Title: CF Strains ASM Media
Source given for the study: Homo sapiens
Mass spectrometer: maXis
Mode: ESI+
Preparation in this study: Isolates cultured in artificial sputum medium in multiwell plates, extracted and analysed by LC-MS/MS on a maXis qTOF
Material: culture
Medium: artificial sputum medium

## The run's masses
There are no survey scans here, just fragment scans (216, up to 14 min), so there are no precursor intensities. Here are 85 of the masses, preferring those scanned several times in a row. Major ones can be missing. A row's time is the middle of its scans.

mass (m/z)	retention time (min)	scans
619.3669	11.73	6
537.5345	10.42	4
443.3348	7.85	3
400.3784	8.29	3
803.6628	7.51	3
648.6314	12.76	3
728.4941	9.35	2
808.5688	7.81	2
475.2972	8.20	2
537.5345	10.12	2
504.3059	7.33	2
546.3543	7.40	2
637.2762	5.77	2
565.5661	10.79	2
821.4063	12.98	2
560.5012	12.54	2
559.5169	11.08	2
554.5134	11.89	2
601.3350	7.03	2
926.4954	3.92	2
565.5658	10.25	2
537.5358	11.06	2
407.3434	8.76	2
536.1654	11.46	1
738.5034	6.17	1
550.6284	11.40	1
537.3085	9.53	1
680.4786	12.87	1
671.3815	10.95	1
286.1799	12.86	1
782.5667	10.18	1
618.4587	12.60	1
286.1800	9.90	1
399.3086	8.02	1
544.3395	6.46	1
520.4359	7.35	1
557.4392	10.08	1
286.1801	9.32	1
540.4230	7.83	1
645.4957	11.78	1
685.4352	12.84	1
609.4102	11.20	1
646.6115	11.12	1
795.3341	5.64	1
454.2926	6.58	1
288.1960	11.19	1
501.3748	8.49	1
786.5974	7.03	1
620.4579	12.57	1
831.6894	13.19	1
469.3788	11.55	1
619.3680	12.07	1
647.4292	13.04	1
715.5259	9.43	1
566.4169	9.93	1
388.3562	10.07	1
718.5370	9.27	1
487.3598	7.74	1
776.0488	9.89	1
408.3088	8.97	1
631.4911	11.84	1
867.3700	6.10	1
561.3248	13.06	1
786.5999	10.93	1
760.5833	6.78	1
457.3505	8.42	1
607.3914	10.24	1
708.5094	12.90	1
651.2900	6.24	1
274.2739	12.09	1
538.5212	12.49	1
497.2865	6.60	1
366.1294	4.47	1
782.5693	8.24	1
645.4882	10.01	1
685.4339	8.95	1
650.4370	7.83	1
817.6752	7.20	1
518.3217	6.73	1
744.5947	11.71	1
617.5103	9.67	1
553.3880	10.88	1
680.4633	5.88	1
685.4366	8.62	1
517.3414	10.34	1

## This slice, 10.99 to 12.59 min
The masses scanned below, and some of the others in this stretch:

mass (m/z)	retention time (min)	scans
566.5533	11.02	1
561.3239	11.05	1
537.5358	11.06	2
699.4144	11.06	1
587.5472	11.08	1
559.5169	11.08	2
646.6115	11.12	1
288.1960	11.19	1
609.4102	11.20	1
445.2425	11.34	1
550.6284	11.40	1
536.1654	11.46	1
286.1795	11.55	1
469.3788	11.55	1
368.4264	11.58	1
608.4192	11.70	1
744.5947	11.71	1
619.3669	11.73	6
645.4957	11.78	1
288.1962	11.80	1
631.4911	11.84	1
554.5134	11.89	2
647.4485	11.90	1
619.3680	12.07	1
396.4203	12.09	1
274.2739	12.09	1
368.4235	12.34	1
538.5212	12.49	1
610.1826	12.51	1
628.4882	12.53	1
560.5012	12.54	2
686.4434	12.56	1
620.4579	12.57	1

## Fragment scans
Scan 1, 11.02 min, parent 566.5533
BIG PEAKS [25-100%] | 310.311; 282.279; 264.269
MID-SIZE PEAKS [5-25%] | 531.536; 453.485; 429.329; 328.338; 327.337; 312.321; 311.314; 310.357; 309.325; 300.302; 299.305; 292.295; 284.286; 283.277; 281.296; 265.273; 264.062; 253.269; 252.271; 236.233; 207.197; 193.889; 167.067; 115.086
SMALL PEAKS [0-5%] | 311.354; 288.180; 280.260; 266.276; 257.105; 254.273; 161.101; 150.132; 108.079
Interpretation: [M+H]+ of Cer 18:1;O2/18:0, C36H71NO3 (rule-based lipid annotation). Double-bond positions are not determined.
Annotated peaks:
- 252.271 = C17H34N+
- 264.269 = C18H34N+
- 282.279 = C18H36NO+
- 310.311 = C20H40NO+

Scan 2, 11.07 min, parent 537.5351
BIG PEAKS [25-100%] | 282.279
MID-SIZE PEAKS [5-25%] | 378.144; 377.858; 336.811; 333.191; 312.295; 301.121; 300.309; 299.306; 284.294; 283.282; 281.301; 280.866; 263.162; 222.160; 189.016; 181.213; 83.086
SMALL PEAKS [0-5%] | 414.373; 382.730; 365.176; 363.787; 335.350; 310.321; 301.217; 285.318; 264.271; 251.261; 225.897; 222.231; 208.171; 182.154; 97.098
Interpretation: Likely formula C34H68N2O2 ([M+H]+, ion C34H69N2O2+). Likely class: Fatty Acyls.
Annotated peaks:
- 83.086 = C6H11+
- 182.154 = C11H20NO+
- 208.171 = C13H22NO+
- 264.271 = C18H34N+
- 282.279 = C18H36NO+
- 284.294 = C18H38NO+
- 299.306 = C18H39N2O+
Candidates for C34H68N2O2 [M+H]+, with the chance of each:
- N-[2-(hexadecanoylamino)ethyl]hexadecanamide, CCCCCCCCCCCCCCCC(=O)NCCNC(=O)CCCCCCCCCCCCCCC: 0.29
- 2-hexyl-N-[2-(2-hexyldecanoylamino)ethyl]decanamide, CCCCCCCCC(CCCCCC)C(=O)NCCNC(=O)C(CCCCCC)CCCCCCCC: 0.05
- something else: 0.66

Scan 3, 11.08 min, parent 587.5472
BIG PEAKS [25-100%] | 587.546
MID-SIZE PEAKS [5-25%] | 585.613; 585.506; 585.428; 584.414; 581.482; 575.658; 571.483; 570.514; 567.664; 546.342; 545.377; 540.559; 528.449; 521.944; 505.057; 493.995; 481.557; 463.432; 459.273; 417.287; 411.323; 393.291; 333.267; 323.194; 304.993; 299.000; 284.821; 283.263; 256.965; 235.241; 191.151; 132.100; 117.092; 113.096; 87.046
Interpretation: Best ion formula, uncertain: C36H72N2NaO2+. This ion alone may not settle the call. Much of the strong signal is not assigned to this ion.

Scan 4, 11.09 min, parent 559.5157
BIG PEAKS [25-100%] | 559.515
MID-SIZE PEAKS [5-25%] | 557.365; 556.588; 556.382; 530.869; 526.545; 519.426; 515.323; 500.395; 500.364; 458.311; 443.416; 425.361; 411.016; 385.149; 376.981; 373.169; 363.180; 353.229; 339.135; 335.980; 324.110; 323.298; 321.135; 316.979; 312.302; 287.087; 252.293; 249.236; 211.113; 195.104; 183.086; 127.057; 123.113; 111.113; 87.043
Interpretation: Comes out with scan 2, and together they fit one molecule, C34H68N2O2, as [M+H]+ there and [M+Na]+ here. So this ion is probably C34H68N2NaO2+.

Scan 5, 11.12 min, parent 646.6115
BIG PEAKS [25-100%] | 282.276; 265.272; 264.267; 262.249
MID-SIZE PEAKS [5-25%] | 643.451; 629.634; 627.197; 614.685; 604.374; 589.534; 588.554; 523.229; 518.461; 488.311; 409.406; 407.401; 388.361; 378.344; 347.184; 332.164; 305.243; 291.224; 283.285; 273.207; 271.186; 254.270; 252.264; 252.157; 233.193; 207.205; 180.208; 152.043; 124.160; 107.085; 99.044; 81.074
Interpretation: Level 3: Cer 18:1;O2/24:2 | C42H79NO3 | [M+H]+.
Annotated peaks:
- 99.044 = C5H7O2+
- 107.085 = C8H11+
- 264.267 = C18H34N+
- 388.361 = C26H46NO+
- 409.406 = C27H53O2+
- 518.461 = C33H60NO3+

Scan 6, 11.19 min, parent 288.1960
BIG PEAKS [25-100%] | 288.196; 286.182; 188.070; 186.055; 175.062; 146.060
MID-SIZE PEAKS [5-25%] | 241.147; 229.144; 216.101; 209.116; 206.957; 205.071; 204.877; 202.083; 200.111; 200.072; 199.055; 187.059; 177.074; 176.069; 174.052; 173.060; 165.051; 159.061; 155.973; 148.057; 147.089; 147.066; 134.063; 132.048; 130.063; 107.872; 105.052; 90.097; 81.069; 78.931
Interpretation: The ion is C18H26NO2+.

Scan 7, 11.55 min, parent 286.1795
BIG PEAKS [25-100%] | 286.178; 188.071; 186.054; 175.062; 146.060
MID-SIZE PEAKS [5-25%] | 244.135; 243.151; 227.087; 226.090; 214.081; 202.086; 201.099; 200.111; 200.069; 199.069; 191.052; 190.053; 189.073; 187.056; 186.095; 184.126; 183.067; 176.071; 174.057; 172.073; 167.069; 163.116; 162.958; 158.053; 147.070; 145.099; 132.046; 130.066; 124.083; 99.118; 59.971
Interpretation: Likely formula C18H23NO2 ([M+H]+, ion C18H24NO2+).
Annotated peaks:
- 99.118 = C7H15+
- 130.066 = C9H8N+
- 132.046 = C8H6NO+
- 146.060 = C9H8NO+
- 176.071 = C10H10NO2+
- 186.054 = C11H8NO2+
- 188.071 = C11H10NO2+
- 200.069 = C12H10NO2+
- 202.086 = C12H12NO2+
- 244.135 = C15H18NO2+
- 286.178 = precursor

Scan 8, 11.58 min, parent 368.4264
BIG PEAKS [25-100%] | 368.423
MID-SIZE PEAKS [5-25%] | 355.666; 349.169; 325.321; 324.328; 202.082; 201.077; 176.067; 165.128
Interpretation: Best ion formula, uncertain: C25H54N+. A better scan would help confirm this.

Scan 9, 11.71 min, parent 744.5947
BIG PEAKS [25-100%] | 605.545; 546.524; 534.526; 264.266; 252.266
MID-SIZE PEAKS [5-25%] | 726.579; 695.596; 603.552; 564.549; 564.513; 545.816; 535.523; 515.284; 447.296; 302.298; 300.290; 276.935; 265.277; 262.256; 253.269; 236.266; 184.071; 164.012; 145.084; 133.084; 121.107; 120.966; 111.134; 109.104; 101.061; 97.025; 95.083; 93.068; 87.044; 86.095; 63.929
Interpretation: Low-mass fragments fit 101.061 C5H9O2+, 87.044 C4H7O2+. No formula scored well. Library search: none.

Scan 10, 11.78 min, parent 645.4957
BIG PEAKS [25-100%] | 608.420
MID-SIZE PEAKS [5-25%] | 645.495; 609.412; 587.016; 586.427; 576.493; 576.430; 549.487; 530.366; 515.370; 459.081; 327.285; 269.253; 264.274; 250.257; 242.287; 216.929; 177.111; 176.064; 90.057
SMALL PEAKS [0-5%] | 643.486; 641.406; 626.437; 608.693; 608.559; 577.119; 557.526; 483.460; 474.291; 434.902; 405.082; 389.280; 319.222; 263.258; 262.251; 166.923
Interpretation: Best ion formula, uncertain: C35H70N2O6P+. A better scan would help confirm this. Much of the strong signal is not assigned to this ion.

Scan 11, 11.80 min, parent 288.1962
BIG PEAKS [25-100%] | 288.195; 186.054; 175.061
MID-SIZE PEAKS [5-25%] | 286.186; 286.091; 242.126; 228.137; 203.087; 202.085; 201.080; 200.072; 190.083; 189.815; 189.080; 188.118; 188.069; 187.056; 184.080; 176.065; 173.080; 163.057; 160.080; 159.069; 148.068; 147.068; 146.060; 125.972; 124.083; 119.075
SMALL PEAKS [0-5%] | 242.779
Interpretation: The ion is C18H26NO2+. Much of the strong signal is not assigned to this ion.

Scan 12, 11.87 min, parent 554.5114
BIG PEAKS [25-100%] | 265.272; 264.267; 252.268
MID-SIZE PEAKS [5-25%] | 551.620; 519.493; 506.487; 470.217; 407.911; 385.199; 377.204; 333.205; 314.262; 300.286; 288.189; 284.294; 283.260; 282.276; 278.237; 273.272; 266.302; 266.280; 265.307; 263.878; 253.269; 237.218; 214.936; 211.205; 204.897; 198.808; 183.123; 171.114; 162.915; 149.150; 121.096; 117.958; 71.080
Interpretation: Likely the lipid Cer 34:1;O3 (C34H67NO4, [M+H]+).
Annotated peaks:
- 211.205 = C14H27O+
- 252.268 = C17H34N+
- 264.267 = C18H34N+
- 284.294 = C18H38NO+

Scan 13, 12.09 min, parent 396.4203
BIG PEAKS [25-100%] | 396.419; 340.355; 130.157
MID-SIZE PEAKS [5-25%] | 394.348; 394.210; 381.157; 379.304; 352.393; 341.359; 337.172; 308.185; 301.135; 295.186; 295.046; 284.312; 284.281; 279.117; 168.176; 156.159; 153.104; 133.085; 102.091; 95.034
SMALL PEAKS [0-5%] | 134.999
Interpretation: Best ion formula, uncertain: C26H54NO+.

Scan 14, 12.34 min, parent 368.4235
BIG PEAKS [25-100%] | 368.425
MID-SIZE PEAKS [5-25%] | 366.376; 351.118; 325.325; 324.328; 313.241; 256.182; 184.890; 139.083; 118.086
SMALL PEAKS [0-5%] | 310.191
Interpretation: Best ion formula, uncertain: C25H54N+. A better scan would help confirm this.

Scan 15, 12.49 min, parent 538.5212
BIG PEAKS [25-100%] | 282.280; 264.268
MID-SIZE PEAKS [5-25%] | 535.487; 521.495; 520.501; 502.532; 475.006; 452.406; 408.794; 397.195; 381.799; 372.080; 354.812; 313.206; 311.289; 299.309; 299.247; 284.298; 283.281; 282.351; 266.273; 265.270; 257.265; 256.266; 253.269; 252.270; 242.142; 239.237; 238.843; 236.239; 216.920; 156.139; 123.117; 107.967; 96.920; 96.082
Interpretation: Level 3: Cer 18:1;O2/16:0 | C34H67NO3 | [M+H]+.
Annotated peaks:
- 96.082 = C6H10N+
- 123.117 = C9H15+
- 156.139 = C9H18NO+
- 236.239 = C16H30N+
- 239.237 = C16H31O+
- 252.270 = C17H34N+
- 256.266 = C16H34NO+
- 264.268 = C18H34N+
- 282.280 = C18H36NO+
- 452.406 = C28H54NO3+
- 521.495 = C34H65O3+

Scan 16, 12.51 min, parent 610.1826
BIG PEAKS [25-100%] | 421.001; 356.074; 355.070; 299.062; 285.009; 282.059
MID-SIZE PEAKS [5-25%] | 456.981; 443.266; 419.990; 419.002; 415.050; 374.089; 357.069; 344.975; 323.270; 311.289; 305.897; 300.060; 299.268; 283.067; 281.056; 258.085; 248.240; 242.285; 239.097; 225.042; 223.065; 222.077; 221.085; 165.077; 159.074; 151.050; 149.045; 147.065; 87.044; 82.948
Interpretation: Likely siloxane background ion. A better scan would help confirm this.

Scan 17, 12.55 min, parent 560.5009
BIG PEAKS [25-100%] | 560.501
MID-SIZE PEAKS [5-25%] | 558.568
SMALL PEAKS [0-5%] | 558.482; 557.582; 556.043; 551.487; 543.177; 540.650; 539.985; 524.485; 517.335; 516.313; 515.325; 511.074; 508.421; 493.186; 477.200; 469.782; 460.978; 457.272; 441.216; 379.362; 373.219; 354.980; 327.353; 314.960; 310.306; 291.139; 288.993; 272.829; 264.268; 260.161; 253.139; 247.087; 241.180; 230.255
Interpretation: Elutes with scan 15, and the two masses fit one molecule, C34H67NO3, as [M+H]+ there and [M+Na]+ here. The ion is then C34H67NNaO3+.

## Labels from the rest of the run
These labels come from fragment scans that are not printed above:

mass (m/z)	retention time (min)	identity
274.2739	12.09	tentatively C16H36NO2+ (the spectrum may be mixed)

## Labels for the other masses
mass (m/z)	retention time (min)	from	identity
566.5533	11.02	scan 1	Cer 18:1;O2/18:0, C36H71NO3 [M+H]+
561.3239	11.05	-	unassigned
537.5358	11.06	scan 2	probably C34H68N2O2 [M+H]+
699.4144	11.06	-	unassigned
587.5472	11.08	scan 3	tentatively C36H72N2NaO2+ (the spectrum may be mixed)
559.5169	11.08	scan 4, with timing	probably [M+Na]+ of the molecule that gives 537.5358 (C34H68N2O2)
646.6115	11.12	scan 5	Cer 18:1;O2/24:2, C42H79NO3 [M+H]+
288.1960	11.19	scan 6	probably C18H26NO2+
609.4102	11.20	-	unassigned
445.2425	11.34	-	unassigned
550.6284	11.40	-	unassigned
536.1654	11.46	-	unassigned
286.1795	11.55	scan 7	probably C18H23NO2 [M+H]+
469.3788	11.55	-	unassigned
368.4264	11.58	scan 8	tentatively C25H54N+
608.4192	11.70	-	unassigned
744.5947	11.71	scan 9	unassigned
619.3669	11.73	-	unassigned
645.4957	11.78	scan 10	tentatively C35H70N2O6P+ (the spectrum may be mixed)
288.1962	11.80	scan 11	probably C18H26NO2+ (the spectrum may be mixed)
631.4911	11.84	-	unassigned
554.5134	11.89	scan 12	likely Cer 34:1;O3, C34H67NO4 [M+H]+
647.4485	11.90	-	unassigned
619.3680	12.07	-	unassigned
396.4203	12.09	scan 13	tentatively C26H54NO+
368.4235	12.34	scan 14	tentatively C25H54N+
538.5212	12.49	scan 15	Cer 18:1;O2/16:0, C34H67NO3 [M+H]+
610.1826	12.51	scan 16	probably a siloxane background ion
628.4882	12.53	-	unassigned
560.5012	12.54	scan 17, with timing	probably [M+Na]+ of the molecule that gives 538.5212 (Cer 18:1;O2/16:0)
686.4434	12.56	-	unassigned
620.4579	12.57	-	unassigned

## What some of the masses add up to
- At 11.06 min, 2 masses probably come from one molecule, C34H68N2O2: 537.5358 [M+H]+ and 559.5169 [M+Na]+.
- At 12.49 min, 2 masses probably come from one molecule, Cer 18:1;O2/16:0 (C34H67NO3): 538.5212 [M+H]+ and 560.5012 [M+Na]+.